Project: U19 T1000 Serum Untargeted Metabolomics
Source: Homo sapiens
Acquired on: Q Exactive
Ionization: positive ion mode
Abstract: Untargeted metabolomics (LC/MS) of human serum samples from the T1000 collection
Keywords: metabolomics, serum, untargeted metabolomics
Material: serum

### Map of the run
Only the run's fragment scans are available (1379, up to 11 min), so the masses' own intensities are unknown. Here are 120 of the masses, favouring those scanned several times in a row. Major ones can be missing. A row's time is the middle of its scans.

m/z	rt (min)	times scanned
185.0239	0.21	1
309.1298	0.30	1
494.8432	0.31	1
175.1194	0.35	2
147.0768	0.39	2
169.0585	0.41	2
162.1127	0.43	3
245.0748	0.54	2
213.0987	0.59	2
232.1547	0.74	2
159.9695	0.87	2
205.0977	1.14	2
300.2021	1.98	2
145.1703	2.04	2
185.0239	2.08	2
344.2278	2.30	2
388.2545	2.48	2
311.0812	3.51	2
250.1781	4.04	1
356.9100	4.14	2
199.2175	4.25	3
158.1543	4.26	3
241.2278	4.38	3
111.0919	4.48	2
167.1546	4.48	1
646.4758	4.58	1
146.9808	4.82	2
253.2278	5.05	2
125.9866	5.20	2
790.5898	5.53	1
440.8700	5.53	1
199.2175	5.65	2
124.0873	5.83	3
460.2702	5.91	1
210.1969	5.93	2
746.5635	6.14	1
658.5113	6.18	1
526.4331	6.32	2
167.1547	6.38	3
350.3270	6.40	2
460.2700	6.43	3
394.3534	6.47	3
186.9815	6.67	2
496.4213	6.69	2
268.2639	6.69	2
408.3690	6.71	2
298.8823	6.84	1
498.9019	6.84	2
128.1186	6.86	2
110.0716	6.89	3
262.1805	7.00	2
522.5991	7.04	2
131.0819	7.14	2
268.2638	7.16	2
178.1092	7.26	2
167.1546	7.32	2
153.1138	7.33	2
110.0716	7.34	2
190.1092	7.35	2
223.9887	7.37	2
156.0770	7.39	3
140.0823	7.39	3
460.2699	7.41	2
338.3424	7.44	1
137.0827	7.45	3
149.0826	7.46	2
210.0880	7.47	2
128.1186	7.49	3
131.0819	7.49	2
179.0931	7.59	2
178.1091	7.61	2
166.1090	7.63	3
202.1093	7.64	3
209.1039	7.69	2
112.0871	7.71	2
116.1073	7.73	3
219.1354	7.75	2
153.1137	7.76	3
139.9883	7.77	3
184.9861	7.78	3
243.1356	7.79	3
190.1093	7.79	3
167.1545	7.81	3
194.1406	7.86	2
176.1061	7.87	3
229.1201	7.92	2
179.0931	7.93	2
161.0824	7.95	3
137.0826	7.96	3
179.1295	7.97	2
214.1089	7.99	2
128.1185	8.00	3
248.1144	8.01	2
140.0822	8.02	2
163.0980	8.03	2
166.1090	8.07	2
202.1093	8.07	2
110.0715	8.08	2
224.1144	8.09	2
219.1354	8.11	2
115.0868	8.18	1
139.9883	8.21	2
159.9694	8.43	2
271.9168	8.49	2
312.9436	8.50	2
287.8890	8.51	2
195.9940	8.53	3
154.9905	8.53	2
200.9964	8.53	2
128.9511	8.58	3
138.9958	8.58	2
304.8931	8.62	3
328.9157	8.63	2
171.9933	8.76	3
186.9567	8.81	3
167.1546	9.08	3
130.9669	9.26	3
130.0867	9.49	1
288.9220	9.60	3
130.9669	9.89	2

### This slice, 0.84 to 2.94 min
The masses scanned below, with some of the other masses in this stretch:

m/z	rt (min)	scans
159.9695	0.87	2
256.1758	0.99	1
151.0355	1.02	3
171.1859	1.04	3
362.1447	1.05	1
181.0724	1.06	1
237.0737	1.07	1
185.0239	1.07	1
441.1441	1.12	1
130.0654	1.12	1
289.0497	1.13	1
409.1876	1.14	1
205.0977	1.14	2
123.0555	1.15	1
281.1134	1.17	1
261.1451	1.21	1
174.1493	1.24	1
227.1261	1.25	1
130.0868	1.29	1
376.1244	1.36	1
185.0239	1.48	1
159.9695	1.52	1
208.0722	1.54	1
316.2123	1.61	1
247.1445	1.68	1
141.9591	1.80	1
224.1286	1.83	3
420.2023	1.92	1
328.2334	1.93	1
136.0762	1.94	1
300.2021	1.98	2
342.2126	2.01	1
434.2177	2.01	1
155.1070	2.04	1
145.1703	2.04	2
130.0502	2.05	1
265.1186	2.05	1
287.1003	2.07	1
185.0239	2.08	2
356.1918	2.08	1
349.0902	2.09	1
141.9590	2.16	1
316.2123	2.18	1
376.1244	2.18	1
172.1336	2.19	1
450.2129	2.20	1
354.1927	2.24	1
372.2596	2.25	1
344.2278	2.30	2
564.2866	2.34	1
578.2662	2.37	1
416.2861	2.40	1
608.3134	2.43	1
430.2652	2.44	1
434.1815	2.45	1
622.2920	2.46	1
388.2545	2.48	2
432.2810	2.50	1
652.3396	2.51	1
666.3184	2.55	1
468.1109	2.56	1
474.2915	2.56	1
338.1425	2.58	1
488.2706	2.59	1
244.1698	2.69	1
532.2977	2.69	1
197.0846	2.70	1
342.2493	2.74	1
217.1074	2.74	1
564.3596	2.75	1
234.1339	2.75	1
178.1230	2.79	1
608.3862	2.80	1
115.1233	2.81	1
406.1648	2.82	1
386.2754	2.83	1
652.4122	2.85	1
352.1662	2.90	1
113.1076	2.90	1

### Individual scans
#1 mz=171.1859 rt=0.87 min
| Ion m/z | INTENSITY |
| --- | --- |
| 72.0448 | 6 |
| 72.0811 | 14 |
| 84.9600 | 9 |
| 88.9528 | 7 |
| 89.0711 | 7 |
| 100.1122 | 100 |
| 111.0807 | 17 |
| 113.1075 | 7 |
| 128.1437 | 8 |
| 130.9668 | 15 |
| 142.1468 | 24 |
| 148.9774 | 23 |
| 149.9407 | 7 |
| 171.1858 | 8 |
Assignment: Likely formula C10H22N2 ([M+H]+, ion C10H23N2+). Confidence 0.85.
Peaks:
  171.1858 precursor
  128.1437 C8H18N+ (C2H5N lost)
  113.1075 C6H13N2+ (C4H10 lost)
  100.1122 C6H14N+ (C4H9N lost)
  72.0811 C4H10N+ (C6H13N lost)

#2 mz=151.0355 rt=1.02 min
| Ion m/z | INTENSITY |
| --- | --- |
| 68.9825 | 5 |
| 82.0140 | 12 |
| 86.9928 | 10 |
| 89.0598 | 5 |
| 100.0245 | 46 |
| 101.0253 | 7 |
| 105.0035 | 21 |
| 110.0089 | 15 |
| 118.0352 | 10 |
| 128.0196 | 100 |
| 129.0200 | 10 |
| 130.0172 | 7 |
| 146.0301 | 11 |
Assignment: Likely magnesium adduct ion: MgC5H7N2O2+. Confidence 0.79.

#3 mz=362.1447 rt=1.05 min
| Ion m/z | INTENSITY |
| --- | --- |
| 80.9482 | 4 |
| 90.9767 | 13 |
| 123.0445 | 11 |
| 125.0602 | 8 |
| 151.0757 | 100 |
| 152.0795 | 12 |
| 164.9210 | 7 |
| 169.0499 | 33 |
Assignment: Likely formula C15H20O9 ([M+NH4]+, ion C15H24NO9+). A better scan would help confirm this. Confidence 0.77.
Peaks:
  169.0499 C8H9O4+
  151.0757 C9H11O2+
  125.0602 C7H9O2+
  123.0445 C7H7O2+

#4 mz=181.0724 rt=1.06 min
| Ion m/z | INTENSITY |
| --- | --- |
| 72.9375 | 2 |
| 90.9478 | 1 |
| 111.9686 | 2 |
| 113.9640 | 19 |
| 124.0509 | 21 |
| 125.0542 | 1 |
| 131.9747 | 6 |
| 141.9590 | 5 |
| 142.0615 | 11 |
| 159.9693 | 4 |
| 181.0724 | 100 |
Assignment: [M+H]+ of C7H8N4O2, probably Theophylline, Cn1c(=O)c2[nH]cnc2n(C)c1=O.

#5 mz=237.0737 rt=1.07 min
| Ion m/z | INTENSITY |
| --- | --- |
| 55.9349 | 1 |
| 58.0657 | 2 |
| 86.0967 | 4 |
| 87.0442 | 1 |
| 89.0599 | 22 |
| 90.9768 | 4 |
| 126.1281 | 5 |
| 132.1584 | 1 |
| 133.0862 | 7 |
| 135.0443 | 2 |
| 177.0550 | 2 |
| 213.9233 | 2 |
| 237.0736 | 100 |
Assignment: Low-mass fragments fit 133.0862 C6H13O3+, 89.0599 C4H9O2+, 87.0442 C4H7O2+, 86.0967 C5H12N+, 58.0657 C3H8N+. Possible markers: 133.0862 (polyethylene glycol unit), 89.0599 (polyethylene glycol unit), 86.0967 (leucine or isoleucine immonium).

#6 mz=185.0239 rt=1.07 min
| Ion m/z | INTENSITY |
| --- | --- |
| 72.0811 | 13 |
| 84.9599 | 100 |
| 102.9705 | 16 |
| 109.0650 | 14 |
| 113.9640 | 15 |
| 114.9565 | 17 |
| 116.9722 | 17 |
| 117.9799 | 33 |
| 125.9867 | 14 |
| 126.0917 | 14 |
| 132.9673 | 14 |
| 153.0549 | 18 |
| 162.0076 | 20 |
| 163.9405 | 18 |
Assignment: Likely inorganic or metal-containing ion. Confidence 0.80.

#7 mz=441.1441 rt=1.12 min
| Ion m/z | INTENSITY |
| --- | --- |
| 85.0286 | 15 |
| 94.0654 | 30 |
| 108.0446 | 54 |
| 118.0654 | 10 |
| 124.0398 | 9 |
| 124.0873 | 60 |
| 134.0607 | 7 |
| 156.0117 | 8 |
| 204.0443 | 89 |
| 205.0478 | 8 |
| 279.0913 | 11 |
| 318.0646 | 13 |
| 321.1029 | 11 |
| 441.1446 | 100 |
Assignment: [M+H]+ of C18H24N4O7S, probably Cc1cc(C)nc(NS(=O)(=O)c2ccc(NC3OC(CO)C(O)C(O)C3O)cc2)n1. Confidence 0.71. Likely class: Benzene and substituted derivatives.
Peaks:
  441.1446 precursor
  321.1029 C14H17N4O3S+
  318.0646 C12H16NO7S+ (piece *S(=O)(=O)c1ccc(NC2OC(CO)C(O)C(O)C2O)cc1)
  279.0913 C12H15N4O2S+ (piece *Nc1ccc(S(=O)(=O)Nc2nc(C)cc(C)n2)cc1)
  156.0117 C6H6NO2S+
  134.0607 C8H8NO+
  124.0873 C6H10N3+ (piece *Nc1nc(C)cc(C)n1)
  124.0398 C6H6NO2+
  118.0654 C8H8N+
  108.0446 C6H6NO+
  94.0654 C6H8N+
  85.0286 C4H5O2+
Possible structures for C18H24N4O7S [M+H]+ (probability):
  Cc1cc(C)nc(NS(=O)(=O)c2ccc(NC3OC(CO)C(O)C(O)C3O)cc2)n1 (71%)
  not listed (29%)

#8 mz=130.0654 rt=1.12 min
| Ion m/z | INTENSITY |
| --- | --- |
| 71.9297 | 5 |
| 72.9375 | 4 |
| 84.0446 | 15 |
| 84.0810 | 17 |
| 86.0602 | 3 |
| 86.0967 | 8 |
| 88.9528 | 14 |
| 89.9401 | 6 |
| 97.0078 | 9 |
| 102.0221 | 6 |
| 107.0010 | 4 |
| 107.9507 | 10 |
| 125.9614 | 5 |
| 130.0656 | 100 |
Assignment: Ion formula probably C9H8N+. Possibly formed in the source.

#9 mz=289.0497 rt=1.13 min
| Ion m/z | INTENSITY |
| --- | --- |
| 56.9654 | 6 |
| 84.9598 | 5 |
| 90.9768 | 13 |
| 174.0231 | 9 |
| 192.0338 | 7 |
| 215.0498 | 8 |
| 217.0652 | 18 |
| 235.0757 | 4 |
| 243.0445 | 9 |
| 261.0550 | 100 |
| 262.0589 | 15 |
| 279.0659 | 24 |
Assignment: Ion formula probably C18H9O4+. Confidence 0.58.
Peaks:
  261.0550 C17H9O3+ (CO lost)
  217.0652 C16H9O+ (C2O3 lost)

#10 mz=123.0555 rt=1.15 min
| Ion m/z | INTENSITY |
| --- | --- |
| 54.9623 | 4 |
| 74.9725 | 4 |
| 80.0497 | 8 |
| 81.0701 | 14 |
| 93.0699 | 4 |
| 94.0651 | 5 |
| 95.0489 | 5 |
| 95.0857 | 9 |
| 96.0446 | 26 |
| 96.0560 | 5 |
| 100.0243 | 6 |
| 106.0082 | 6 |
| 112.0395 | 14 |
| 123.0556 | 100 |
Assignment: Likely formula C6H6N2O ([M+H]+, ion C6H7N2O+).

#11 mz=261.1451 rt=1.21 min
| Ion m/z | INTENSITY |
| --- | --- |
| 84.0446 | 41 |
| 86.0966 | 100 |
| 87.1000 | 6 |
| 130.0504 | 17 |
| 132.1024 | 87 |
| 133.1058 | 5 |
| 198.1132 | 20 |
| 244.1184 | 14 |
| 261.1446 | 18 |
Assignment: C11H20N2O5, seen as [M+H]+. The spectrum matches gamma-Glutamylleucine, CC(C)CC(NC(=O)CCC(N)C(=O)O)C(=O)O (MSI level 2). No standard was run, so an isomer is possible.
Peaks:
  261.1446 precursor
  244.1184 C11H18NO5+ (NH3 lost)
  198.1132 C10H16NO3+ (CH5NO2 lost)
  132.1024 C6H14NO2+
  130.0504 C5H8NO3+
  86.0966 C5H12N+
  84.0446 C4H6NO+

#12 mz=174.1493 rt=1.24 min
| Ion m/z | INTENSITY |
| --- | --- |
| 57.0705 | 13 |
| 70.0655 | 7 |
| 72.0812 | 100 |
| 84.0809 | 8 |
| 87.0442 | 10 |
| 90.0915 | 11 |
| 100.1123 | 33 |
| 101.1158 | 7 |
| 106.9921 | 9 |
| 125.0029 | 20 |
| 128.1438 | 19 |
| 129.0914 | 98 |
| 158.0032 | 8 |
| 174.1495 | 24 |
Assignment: Likely formula C9H19NO2 ([M+H]+, ion C9H20NO2+). Confidence 0.97.
Peaks:
  174.1495 precursor
  129.0914 C7H13O2+ (C2H7N lost)
  128.1438 C8H18N+ (CH2O2 lost)
  100.1123 C6H14N+ (C3H6O2 lost)
  90.0915 C4H12NO+ (C5H8O lost)
  87.0442 C4H7O2+ (C5H13N lost)
  84.0809 C5H10N+ (C4H10O2 lost)
  72.0812 C4H10N+
  70.0655 C4H8N+
  57.0705 C4H9+
Possible structures for C9H19NO2 [M+H]+ (probability):
  2-(dimethylamino)ethyl 3-methylbutanoate, CC(C)CC(=O)OCCN(C)C (9%)
  2-(dimethylamino)ethyl 2-methylbutanoate, CCC(C)C(=O)OCCN(C)C (5%)
  2-(ethylamino)ethyl 3-methylbutanoate, CCNCCOC(=O)CC(C)C (4%)
  1-(dimethylamino)ethyl pentanoate, CCCCC(=O)OC(C)N(C)C (4%)
  not listed (78%)

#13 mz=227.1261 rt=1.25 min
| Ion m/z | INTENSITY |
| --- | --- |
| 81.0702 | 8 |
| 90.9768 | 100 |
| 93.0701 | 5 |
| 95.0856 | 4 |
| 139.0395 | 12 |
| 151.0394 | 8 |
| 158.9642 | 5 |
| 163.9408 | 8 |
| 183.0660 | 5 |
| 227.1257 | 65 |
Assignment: Likely inorganic or metal-containing ion. Confidence 0.80.

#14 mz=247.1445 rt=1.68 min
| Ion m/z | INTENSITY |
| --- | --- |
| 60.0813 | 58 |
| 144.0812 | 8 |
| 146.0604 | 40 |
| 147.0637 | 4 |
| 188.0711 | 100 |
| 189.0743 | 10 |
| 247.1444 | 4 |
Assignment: [M+H]+ of Hypaphorine (C14H18N2O2); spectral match. c1cccc2c(CC(C(=O)[O-])[N+](C)(C)C)c[nH]c12.
Peaks:
  247.1444 precursor
  188.0711 C11H10NO2+ (C3H9N lost)
  146.0604 C9H8NO+
  144.0812 C10H10N+
  60.0813 C3H10N+ protonated trimethylamine

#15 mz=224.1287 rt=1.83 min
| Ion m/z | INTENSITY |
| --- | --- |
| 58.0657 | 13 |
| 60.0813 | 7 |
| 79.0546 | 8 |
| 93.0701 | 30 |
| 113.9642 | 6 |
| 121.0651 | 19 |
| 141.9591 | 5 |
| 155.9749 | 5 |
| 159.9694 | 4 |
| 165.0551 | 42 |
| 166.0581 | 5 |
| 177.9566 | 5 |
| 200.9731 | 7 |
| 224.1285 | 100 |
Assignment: Composition C12H18NO3+; not identified further. Confidence 1.00.
Peaks:
  224.1285 precursor
  165.0551 C9H9O3+ (C3H9N lost)
  121.0651 C8H9O+
  93.0701 C7H9+
  79.0546 C6H7+
  60.0813 C3H10N+
  58.0657 C3H8N+

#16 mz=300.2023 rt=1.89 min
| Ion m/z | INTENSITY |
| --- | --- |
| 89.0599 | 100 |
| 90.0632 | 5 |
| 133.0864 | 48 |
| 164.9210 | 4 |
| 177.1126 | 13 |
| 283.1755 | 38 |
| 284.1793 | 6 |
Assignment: Best structure, with high confidence: Hexaethylene glycol, OCCOCCOCCOCCOCCOCCO (C12H26O7, [M+NH4]+). Confidence 0.93. Likely class: Organooxygen compounds.
Peaks:
  283.1755 C12H27O7+ (NH3 lost)
  133.0864 C6H13O3+ (piece *CCOCCOCCO)
  89.0599 C4H9O2+ (piece *CCOCCO)
Possible structures for C12H26O7 [M+NH4]+ (probability):
  Hexaethylene glycol, OCCOCCOCCOCCOCCOCCO (93%)
  not listed (7%)

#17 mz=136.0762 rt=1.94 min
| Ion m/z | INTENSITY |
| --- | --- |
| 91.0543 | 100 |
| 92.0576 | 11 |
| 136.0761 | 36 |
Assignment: Composition C8H10NO+; not identified further. Confidence 0.99. Likely class: Benzene and substituted derivatives.
Peaks:
  136.0761 precursor
  91.0543 C7H7+ (CH3NO lost)

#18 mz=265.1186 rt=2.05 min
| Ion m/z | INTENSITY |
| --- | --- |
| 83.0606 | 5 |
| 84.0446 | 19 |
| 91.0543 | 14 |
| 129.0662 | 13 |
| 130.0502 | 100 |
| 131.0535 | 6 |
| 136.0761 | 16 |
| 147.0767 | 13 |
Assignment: C13H16N2O4, seen as [M+H]+. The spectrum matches Phenylacetylglutamine, OC(=O)C(CCC(N)=O)NC(=O)Cc1ccccc1 (MSI level 2).
Peaks:
  147.0767 C5H11N2O3+ (piece *NC(CCC(N)=O)C(=O)O)
  136.0761 C8H10NO+ (piece *NC(=O)Cc1ccccc1)
  130.0502 C5H8NO3+ (piece *C(CCC(N)=O)C(=O)O)
  129.0662 C5H9N2O2+
  91.0543 C7H7+ benzyl/tropylium
  84.0446 C4H6NO+
  83.0606 C4H7N2+

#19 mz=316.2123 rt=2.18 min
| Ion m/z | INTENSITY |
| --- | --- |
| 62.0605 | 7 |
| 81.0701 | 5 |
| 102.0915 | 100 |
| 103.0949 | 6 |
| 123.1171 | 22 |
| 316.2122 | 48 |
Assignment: Likely formula C16H29NO5 ([M+H]+, ion C16H30NO5+). Confidence 0.92. Likely class: Fatty Acyls.
Peaks:
  316.2122 precursor
  123.1171 C9H15+
  102.0915 C5H12NO+
  81.0701 C6H9+
  62.0605 C2H8NO+
Possible structures for C16H29NO5 [M+H]+ (probability):
  COC(=O)CCC(=O)OCCN1C(C)(C)CC(O)CC1(C)C (11%)
  CC1(C)CC(OC(=O)CCCC(=O)O)CC(C)(C)N1CCO (in silico) (3%)
  COC(=O)CCC(=O)OC1CC(C)(C)N(CCO)C(C)(C)C1 (in silico) (3%)
  not listed (83%)

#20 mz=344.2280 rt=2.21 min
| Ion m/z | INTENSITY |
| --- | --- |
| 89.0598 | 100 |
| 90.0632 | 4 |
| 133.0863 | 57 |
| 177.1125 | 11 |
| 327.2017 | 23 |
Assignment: Best structure, with high confidence: heptaethylene glycol, OCCOCCOCCOCCOCCOCCOCCO (C14H30O8, [M+NH4]+). Confidence 0.96.
Peaks:
  327.2017 C14H31O8+ (NH3 lost)
  177.1125 C8H17O4+ (piece *CCOCCOCCOCCO)
  133.0863 C6H13O3+ (piece *CCOCCOCCO)
  89.0598 C4H9O2+ (piece *CCOCCO)
Possible structures for C14H30O8 [M+NH4]+ (probability):
  heptaethylene glycol, OCCOCCOCCOCCOCCOCCOCCO (96%)
  not listed (4%)

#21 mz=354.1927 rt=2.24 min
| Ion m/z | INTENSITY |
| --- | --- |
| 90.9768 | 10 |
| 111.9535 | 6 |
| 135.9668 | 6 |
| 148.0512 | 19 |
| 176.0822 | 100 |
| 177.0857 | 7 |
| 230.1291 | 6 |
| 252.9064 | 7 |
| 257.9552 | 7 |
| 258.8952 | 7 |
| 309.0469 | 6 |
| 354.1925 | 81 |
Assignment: No confident match or formula.

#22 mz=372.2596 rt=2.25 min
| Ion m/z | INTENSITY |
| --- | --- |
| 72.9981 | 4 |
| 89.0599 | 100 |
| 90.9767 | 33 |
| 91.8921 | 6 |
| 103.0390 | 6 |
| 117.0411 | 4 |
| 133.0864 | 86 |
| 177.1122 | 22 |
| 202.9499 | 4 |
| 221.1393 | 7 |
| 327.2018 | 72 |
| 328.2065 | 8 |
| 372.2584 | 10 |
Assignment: Likely formula C16H34O8 ([M+NH4]+, ion C16H38NO8+). Confidence 0.92. Likely class: Organooxygen compounds.
Peaks:
  372.2584 precursor
  327.2018 C14H31O8+ (C2H7N lost)
  177.1122 C8H17O4+
  133.0864 C6H13O3+
  103.0390 C4H7O3+
  89.0599 C4H9O2+
Possible structures for C16H34O8 [M+NH4]+ (probability):
  CCOCCOCCOCCOCCOCCOCCOCCO (20%)
  not listed (80%)

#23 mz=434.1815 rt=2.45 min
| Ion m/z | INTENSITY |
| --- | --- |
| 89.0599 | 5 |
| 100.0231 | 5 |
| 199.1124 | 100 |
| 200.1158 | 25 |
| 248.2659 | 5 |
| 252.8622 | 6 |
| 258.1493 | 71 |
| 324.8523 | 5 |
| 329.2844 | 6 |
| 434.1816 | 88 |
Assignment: Neutral losses: C6H8O6 to 258.1493. Low-mass fragments fit 89.0599 C4H9O2+.

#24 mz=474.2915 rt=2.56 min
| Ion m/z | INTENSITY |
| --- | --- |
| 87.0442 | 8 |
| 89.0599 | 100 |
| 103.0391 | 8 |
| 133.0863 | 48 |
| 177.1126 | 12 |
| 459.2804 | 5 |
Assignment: Likely formula C20H40O11 ([M+NH4]+, ion C20H44NO11+). Confidence 0.89.
Peaks:
  177.1126 C8H17O4+
  133.0863 C6H13O3+
  103.0391 C4H7O3+
  89.0599 C4H9O2+
  87.0442 C4H7O2+
Possible structures for C20H40O11 [M+NH4]+ (probability):
  O=C(O)CCCOCCOCCOCCOCCOCCOCCOCCOCCO (in silico) (7%)
  COC(=O)CCOCCOCCOCCOCCOCCOCCOCCOCCO (6%)
  not listed (87%)

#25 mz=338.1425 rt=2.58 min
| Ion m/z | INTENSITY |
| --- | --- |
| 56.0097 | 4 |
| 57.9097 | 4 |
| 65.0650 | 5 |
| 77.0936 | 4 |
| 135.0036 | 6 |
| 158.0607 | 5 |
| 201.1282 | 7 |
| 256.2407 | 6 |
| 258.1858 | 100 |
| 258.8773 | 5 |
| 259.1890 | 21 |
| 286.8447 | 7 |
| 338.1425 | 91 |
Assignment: Neutral losses: SO3 to 258.1858. Candidate ion formulas, none certain: C17H24NO4S+ 0.26.

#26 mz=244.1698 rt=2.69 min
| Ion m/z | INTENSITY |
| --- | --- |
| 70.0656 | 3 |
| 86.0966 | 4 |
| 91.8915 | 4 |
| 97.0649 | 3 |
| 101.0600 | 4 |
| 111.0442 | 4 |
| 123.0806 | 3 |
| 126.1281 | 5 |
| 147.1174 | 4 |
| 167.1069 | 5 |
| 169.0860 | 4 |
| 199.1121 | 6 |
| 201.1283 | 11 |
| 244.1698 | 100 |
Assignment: Tentatively 3-Hydroxymorphinan, Oc1ccc2c(c1)C13CCCCC1C(C2)NCC3 or a related isomer (C16H21NO, [M+H]+). Confidence 0.60.
Peaks:
  244.1698 precursor
  201.1283 C14H17O+ (C2H5N lost)
  199.1121 C14H15O+ (C2H7N lost)
  147.1174 C11H15+ (C5H7NO lost)
  126.1281 C8H16N+
  123.0806 C8H11O+
  97.0649 C6H9O+
  86.0966 C5H12N+
  70.0656 C4H8N+
Possible structures (probability):
  3-Hydroxymorphinan, Oc1ccc2c(c1)C13CCCCC1C(C2)NCC3 as [M+H]+ (39%)
  Betaprodine, CCC(=O)OC1(c2ccccc2)CCN(C)CC1C as [M+H-H2O]+ (6%)
  Oc1cccc2c1CC1NCCC23CCCCC13 as [M+H]+ (4%)
  not listed (51%)

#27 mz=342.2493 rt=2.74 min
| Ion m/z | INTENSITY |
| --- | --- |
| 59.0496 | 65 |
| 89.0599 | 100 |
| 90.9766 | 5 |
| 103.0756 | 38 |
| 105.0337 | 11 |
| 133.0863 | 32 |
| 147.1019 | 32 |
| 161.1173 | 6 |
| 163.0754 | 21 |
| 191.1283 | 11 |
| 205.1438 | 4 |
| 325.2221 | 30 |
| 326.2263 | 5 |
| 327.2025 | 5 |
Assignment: Likely formula C15H32O7 ([M+NH4]+, ion C15H36NO7+). Confidence 0.98. Likely class: Organooxygen compounds.
Peaks:
  325.2221 C15H33O7+ (NH3 lost)
  163.0754 C10H11O2+
  161.1173 C8H17O3+
  147.1019 C7H15O3+
  133.0863 C6H13O3+
  105.0337 C7H5O+
  103.0756 C5H11O2+
  89.0599 C4H9O2+
  59.0496 C3H7O+
Possible structures for C15H32O7 [M+NH4]+ (probability):
  CCOCCOCCOCCOCCOCCOCCOC (11%)
  COCCOCCCOCCOCCOCCOCCOC (in silico) (8%)
  OCCCOCCCOCCCOCCOCCOCCO (in silico) (3%)
  not listed (78%)

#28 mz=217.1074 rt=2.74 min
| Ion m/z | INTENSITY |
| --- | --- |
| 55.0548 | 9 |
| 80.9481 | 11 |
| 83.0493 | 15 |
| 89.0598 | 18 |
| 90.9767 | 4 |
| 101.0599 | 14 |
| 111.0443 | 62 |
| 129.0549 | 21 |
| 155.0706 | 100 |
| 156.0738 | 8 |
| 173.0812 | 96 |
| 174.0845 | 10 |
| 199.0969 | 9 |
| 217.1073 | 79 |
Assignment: Composition C10H17O5+; not identified further. Confidence 0.99.
Peaks:
  217.1073 precursor
  199.0969 C10H15O4+ (H2O lost)
  173.0812 C8H13O4+ (C2H4O lost)
  155.0706 C8H11O3+ (C2H6O2 lost)
  129.0549 C6H9O3+ (C4H8O2 lost)
  111.0443 C6H7O2+
  101.0599 C5H9O2+
  89.0598 C4H9O2+
  83.0493 C5H7O+
  55.0548 C4H7+

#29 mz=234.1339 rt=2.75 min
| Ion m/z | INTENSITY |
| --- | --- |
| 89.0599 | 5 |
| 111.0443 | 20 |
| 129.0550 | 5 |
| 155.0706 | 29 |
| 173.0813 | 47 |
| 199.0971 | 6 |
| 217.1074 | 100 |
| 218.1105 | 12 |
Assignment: Composition C10H20NO5+; not identified further. Confidence 1.00.
Peaks:
  217.1074 C10H17O5+ (NH3 lost)
  199.0971 C10H15O4+ (H2O + NH3 lost)
  173.0813 C8H13O4+ (C2H7NO lost)
  155.0706 C8H11O3+
  129.0550 C6H9O3+
  111.0443 C6H7O2+
  89.0599 C4H9O2+

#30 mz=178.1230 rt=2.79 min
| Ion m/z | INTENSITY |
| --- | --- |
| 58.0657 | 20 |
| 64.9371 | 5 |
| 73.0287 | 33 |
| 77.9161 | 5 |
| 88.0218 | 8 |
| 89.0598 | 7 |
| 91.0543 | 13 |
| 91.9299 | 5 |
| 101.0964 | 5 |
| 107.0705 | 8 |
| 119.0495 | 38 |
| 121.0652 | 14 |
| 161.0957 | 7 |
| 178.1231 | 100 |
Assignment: Composition C11H16NO+; not identified further. Confidence 1.00.
Peaks:
  178.1231 precursor
  161.0957 C11H13O+ (NH3 lost)
  121.0652 C8H9O+ (C3H7N lost)
  119.0495 C8H7O+ (C3H9N lost)
  101.0964 C6H13O+ (C5H3N lost)
  91.0543 C7H7+ (C4H9NO lost)
  58.0657 C3H8N+
Possible structures for C11H16NO [M]+ (probability):
  trimethyl(phenacyl)azanium, C[N+](C)(C)CC(=O)c1ccccc1 (26%)
  (2-formylphenyl)methyl-trimethylazanium, C[N+](C)(C)Cc1ccccc1C=O (20%)
  (3-formylphenyl)methyl-trimethylazanium, C[N+](C)(C)Cc1cccc(C=O)c1 (13%)
  [(E)-2-(4-hydroxyphenyl)ethenyl]-trimethylazanium, C[N+](C)(C)C=Cc1ccc(O)cc1 (12%)
  (4-formylphenyl)methyl-trimethylazanium, C[N+](C)(C)Cc1ccc(C=O)cc1 (5%)
  not listed (24%)

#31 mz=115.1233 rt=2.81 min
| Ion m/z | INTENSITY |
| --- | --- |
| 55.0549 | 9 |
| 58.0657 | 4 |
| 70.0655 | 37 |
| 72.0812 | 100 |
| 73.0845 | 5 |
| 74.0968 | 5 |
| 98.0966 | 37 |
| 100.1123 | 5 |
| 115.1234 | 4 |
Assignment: Likely formula C6H14N2 ([M+H]+, ion C6H15N2+). Confidence 0.92.
Peaks:
  115.1234 precursor
  98.0966 C6H12N+ (NH3 lost)
  74.0968 C4H12N+ (C2H3N lost)
  72.0812 C4H10N+ (C2H5N lost)
  70.0655 C4H8N+ (C2H7N lost)
  58.0657 C3H8N+ (C3H7N lost)
  55.0549 C4H7+ (C2H8N2 lost)
Possible structures for C6H14N2 [M+H]+ (probability):
  2-(butylideneamino)ethanamine, CCCC=NCCN (11%)
  2,3-dimethylpiperazine, CC1NCCNC1C (3%)
  not listed (86%)

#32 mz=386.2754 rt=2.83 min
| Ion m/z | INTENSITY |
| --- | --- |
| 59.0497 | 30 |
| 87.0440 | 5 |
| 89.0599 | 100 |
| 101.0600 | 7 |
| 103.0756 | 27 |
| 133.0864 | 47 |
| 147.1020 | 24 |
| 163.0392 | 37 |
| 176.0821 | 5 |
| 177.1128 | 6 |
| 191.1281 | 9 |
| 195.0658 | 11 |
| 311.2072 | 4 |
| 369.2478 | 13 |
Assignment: Likely formula C17H36O8 ([M+NH4]+, ion C17H40NO8+). Confidence 0.96. Likely class: Organooxygen compounds.
Peaks:
  369.2478 C17H37O8+ (NH3 lost)
  311.2072 C14H31O7+ (C3H9NO lost)
  191.1281 C9H19O4+
  177.1128 C8H17O4+
  147.1020 C7H15O3+
  133.0864 C6H13O3+
  103.0756 C5H11O2+
  101.0600 C5H9O2+
  89.0599 C4H9O2+
  87.0440 C4H7O2+
  59.0497 C3H7O+

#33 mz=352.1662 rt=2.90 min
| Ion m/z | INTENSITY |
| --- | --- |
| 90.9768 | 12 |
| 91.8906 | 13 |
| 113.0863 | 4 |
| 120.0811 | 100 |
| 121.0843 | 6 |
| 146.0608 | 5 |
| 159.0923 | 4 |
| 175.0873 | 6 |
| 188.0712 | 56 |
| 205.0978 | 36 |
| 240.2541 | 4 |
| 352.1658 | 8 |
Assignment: C20H21N3O3, seen as [M+H]+. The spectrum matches H-phe-trp-oh, C(c1c[nH]c2ccccc12)C(NC(=O)C(N)Cc1ccccc1)C(=O)O (MSI level 2). (Carboxylic acids and derivatives).
Peaks:
  352.1658 precursor
  205.0978 C11H13N2O2+ (piece *NC(Cc1c[nH]c2ccccc12)C(=O)O)
  188.0712 C11H10NO2+ (piece *C(Cc1c[nH]c2ccccc12)C(=O)O)
  175.0873 C10H11N2O+
  159.0923 C10H11N2+ tryptophan immonium
  146.0608 C9H8NO+
  120.0811 C8H10N+ phenylalanine immonium

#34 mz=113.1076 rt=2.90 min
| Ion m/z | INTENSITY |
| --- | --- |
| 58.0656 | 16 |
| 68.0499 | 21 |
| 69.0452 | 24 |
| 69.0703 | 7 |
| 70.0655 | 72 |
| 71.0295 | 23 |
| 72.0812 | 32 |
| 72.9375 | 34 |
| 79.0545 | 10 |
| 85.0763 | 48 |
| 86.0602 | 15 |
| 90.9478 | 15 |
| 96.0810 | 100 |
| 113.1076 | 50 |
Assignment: Composition C6H13N2+; not identified further. Confidence 1.00.
Peaks:
  113.1076 precursor
  96.0810 C6H10N+ (NH3 lost)
  85.0763 C4H9N2+ (C2H4 lost)
  72.0812 C4H10N+ (C2H3N lost)
  70.0655 C4H8N+ (C2H5N lost)
  69.0703 C5H9+ (CH4N2 lost)
  69.0452 C3H5N2+ (C3H8 lost)
  68.0499 C4H6N+ (C2H7N lost)
  58.0656 C3H8N+ (C3H5N lost)

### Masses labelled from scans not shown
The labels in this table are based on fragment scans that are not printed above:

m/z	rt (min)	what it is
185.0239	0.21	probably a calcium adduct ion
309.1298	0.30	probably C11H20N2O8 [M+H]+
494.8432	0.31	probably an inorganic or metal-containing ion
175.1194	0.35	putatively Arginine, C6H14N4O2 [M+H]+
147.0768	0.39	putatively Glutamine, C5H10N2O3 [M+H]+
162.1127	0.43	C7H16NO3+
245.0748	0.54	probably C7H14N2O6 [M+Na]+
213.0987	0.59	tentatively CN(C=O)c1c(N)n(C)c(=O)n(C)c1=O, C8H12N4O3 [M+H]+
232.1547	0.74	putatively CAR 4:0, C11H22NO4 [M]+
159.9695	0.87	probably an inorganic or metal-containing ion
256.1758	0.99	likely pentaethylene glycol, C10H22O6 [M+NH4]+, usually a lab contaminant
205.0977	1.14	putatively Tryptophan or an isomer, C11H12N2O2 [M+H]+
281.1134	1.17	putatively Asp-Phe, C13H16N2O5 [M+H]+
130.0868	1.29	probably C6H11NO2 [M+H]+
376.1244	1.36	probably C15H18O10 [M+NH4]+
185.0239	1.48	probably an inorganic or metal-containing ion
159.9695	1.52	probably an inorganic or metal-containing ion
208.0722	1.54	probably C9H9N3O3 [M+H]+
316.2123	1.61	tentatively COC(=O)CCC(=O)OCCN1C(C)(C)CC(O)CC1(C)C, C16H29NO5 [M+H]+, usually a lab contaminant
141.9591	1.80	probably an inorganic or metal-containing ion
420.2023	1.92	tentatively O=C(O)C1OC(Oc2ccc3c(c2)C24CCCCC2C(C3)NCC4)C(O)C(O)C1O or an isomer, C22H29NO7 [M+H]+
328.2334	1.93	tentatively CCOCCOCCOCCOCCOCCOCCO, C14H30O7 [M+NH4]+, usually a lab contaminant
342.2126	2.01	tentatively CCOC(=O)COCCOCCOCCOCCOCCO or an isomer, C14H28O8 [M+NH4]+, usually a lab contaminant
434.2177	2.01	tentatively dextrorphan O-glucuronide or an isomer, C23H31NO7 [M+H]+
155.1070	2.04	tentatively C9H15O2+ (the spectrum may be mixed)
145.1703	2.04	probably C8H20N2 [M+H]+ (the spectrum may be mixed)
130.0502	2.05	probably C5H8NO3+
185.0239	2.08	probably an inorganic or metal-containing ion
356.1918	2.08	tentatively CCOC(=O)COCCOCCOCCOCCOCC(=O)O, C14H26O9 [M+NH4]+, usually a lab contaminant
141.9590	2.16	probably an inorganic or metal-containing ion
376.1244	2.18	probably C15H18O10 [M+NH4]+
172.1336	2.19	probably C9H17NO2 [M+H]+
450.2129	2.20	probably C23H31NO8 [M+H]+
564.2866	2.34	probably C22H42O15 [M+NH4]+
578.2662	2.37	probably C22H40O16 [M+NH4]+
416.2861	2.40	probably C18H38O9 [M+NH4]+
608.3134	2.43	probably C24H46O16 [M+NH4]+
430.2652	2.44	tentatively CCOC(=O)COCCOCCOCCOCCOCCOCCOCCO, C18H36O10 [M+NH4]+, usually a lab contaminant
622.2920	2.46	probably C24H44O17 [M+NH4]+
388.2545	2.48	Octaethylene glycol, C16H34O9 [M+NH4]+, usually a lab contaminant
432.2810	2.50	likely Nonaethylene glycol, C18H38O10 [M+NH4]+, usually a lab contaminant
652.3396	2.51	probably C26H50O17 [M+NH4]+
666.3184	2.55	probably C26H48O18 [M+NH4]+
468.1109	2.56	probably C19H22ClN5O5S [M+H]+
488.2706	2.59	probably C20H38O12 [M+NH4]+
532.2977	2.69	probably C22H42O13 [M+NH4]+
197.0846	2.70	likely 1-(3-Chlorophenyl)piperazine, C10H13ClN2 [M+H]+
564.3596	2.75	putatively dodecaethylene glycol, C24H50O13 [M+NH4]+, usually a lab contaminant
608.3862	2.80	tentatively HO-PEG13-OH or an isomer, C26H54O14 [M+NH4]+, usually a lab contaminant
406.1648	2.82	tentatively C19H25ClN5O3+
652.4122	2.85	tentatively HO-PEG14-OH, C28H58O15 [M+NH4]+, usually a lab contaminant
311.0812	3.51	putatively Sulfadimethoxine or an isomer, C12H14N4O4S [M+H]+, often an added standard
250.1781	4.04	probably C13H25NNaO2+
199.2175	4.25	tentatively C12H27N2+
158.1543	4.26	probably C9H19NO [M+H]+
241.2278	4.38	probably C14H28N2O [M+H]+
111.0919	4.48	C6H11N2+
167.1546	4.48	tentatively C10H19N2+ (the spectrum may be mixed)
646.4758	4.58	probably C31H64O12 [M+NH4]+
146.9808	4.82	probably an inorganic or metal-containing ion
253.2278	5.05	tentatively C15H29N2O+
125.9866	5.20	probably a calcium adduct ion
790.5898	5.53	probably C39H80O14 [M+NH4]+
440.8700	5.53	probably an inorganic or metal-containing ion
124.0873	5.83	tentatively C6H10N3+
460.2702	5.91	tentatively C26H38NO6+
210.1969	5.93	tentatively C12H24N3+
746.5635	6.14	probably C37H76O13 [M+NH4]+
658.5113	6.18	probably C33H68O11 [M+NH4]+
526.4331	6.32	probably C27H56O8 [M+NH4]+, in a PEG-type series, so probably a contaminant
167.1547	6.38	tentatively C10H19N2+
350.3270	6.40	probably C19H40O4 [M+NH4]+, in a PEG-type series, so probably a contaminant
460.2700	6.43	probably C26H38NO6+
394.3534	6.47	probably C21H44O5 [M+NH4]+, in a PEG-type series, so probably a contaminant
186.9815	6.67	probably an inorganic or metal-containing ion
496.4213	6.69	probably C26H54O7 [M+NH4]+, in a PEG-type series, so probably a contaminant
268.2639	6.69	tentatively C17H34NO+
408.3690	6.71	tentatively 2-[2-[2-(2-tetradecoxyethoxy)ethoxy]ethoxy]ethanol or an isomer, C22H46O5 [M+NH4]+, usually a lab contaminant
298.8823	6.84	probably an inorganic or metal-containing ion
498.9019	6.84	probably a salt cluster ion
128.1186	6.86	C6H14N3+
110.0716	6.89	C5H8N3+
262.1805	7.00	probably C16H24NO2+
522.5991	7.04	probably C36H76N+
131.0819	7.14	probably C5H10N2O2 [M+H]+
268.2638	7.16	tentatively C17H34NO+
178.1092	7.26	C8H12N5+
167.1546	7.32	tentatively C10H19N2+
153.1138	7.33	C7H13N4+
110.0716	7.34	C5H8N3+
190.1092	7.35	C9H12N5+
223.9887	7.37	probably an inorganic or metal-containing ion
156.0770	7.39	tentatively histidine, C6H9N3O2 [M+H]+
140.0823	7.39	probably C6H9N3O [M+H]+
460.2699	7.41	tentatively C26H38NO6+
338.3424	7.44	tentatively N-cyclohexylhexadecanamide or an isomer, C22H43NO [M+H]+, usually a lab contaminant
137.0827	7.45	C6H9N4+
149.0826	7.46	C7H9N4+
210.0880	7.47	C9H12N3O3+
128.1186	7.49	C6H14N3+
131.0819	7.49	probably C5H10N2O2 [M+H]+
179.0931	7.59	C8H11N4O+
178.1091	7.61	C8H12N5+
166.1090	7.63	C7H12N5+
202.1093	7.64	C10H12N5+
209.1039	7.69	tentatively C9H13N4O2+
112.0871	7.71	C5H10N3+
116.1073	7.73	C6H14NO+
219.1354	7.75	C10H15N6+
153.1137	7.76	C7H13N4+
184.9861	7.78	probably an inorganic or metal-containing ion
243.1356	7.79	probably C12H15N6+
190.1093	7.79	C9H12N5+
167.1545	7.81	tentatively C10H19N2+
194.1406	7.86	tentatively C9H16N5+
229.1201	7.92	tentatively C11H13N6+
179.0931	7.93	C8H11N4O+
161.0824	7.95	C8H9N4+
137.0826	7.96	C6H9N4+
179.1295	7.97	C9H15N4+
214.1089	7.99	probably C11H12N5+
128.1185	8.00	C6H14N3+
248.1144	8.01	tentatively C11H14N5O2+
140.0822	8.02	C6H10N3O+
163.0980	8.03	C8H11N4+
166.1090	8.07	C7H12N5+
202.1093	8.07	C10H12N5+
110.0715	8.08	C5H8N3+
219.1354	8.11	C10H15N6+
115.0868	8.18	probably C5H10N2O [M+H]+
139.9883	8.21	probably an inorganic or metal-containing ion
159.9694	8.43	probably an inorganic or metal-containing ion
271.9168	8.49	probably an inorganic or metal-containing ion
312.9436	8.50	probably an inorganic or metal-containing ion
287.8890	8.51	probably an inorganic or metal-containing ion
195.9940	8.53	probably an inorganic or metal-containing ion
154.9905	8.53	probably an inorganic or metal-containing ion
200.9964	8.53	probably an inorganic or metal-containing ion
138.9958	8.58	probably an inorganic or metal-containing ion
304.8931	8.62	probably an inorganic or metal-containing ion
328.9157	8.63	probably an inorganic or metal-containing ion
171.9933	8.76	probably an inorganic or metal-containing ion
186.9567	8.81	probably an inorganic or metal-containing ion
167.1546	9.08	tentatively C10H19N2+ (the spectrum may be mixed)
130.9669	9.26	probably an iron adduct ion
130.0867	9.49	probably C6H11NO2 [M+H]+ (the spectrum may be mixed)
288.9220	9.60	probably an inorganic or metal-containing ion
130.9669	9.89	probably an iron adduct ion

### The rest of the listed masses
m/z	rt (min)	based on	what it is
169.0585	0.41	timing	probably [M+Na]+ of the molecule that gives 147.0768 (putatively Glutamine)
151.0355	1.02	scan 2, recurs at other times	probably a magnesium adduct ion (perhaps background, or a peak's tail)
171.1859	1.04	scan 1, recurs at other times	probably C10H22N2 [M+H]+ (perhaps background, or a peak's tail)
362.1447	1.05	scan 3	probably C15H20O9 [M+NH4]+
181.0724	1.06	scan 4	likely Theophylline, C7H8N4O2 [M+H]+
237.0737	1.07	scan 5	no label
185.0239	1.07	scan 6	probably an inorganic or metal-containing ion
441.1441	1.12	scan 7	likely Cc1cc(C)nc(NS(=O)(=O)c2ccc(NC3OC(CO)C(O)C(O)C3O)cc2)n1, C18H24N4O7S [M+H]+
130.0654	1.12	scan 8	tentatively C9H8N+
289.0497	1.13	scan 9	tentatively C18H9O4+
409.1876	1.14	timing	probably [2M+H]+ of the molecule that gives 205.0977 (putatively Tryptophan or an isomer)
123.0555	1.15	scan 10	probably C6H6N2O [M+H]+
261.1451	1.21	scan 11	putatively gamma-Glutamylleucine or an isomer, C11H20N2O5 [M+H]+
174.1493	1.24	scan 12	probably C9H19NO2 [M+H]+
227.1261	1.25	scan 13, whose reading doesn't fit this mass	no label
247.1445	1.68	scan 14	putatively Hypaphorine, C14H18N2O2 [M+H]+
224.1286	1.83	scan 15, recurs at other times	C12H18NO3+ (perhaps background, or a peak's tail)
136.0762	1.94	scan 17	C8H10NO+
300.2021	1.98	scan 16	Hexaethylene glycol, C12H26O7 [M+NH4]+, usually a lab contaminant
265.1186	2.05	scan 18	putatively Phenylacetylglutamine, C13H16N2O4 [M+H]+
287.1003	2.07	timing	probably [M+Na]+ of the molecule that gives 265.1186 (putatively Phenylacetylglutamine)
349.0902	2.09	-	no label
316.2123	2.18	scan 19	probably C16H29NO5 [M+H]+
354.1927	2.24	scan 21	no label
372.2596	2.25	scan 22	probably C16H34O8 [M+NH4]+
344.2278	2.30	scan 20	heptaethylene glycol, C14H30O8 [M+NH4]+, usually a lab contaminant
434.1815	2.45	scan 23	no label
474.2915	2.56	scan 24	probably C20H40O11 [M+NH4]+
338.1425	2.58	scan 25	no label
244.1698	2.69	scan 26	tentatively 3-Hydroxymorphinan or an isomer, C16H21NO [M+H]+
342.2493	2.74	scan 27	probably C15H32O7 [M+NH4]+
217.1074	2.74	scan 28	C10H17O5+
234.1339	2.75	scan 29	C10H20NO5+
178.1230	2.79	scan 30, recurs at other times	C11H16NO+ (perhaps background, or a peak's tail)
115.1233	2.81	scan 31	probably C6H14N2 [M+H]+
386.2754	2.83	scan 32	probably C17H36O8 [M+NH4]+
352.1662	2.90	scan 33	putatively H-phe-trp-oh, C20H21N3O3 [M+H]+
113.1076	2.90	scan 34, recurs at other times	C6H13N2+ (perhaps background, or a peak's tail)
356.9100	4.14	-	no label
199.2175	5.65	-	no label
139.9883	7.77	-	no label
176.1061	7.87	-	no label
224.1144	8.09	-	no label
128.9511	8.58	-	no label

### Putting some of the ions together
- At 0.39 min, 2 masses probably come from one molecule, putatively Glutamine (C5H10N2O3): 147.0768 [M+H]+ and 169.0585 [M+Na]+.
- At 1.14 min, 2 masses probably come from one molecule, putatively Tryptophan or an isomer (C11H12N2O2): 205.0977 [M+H]+ and 409.1876 [2M+H]+.
- At 2.05 min, 2 masses probably come from one molecule, putatively Phenylacetylglutamine (C13H16N2O4): 265.1186 [M+H]+ and 287.1003 [M+Na]+.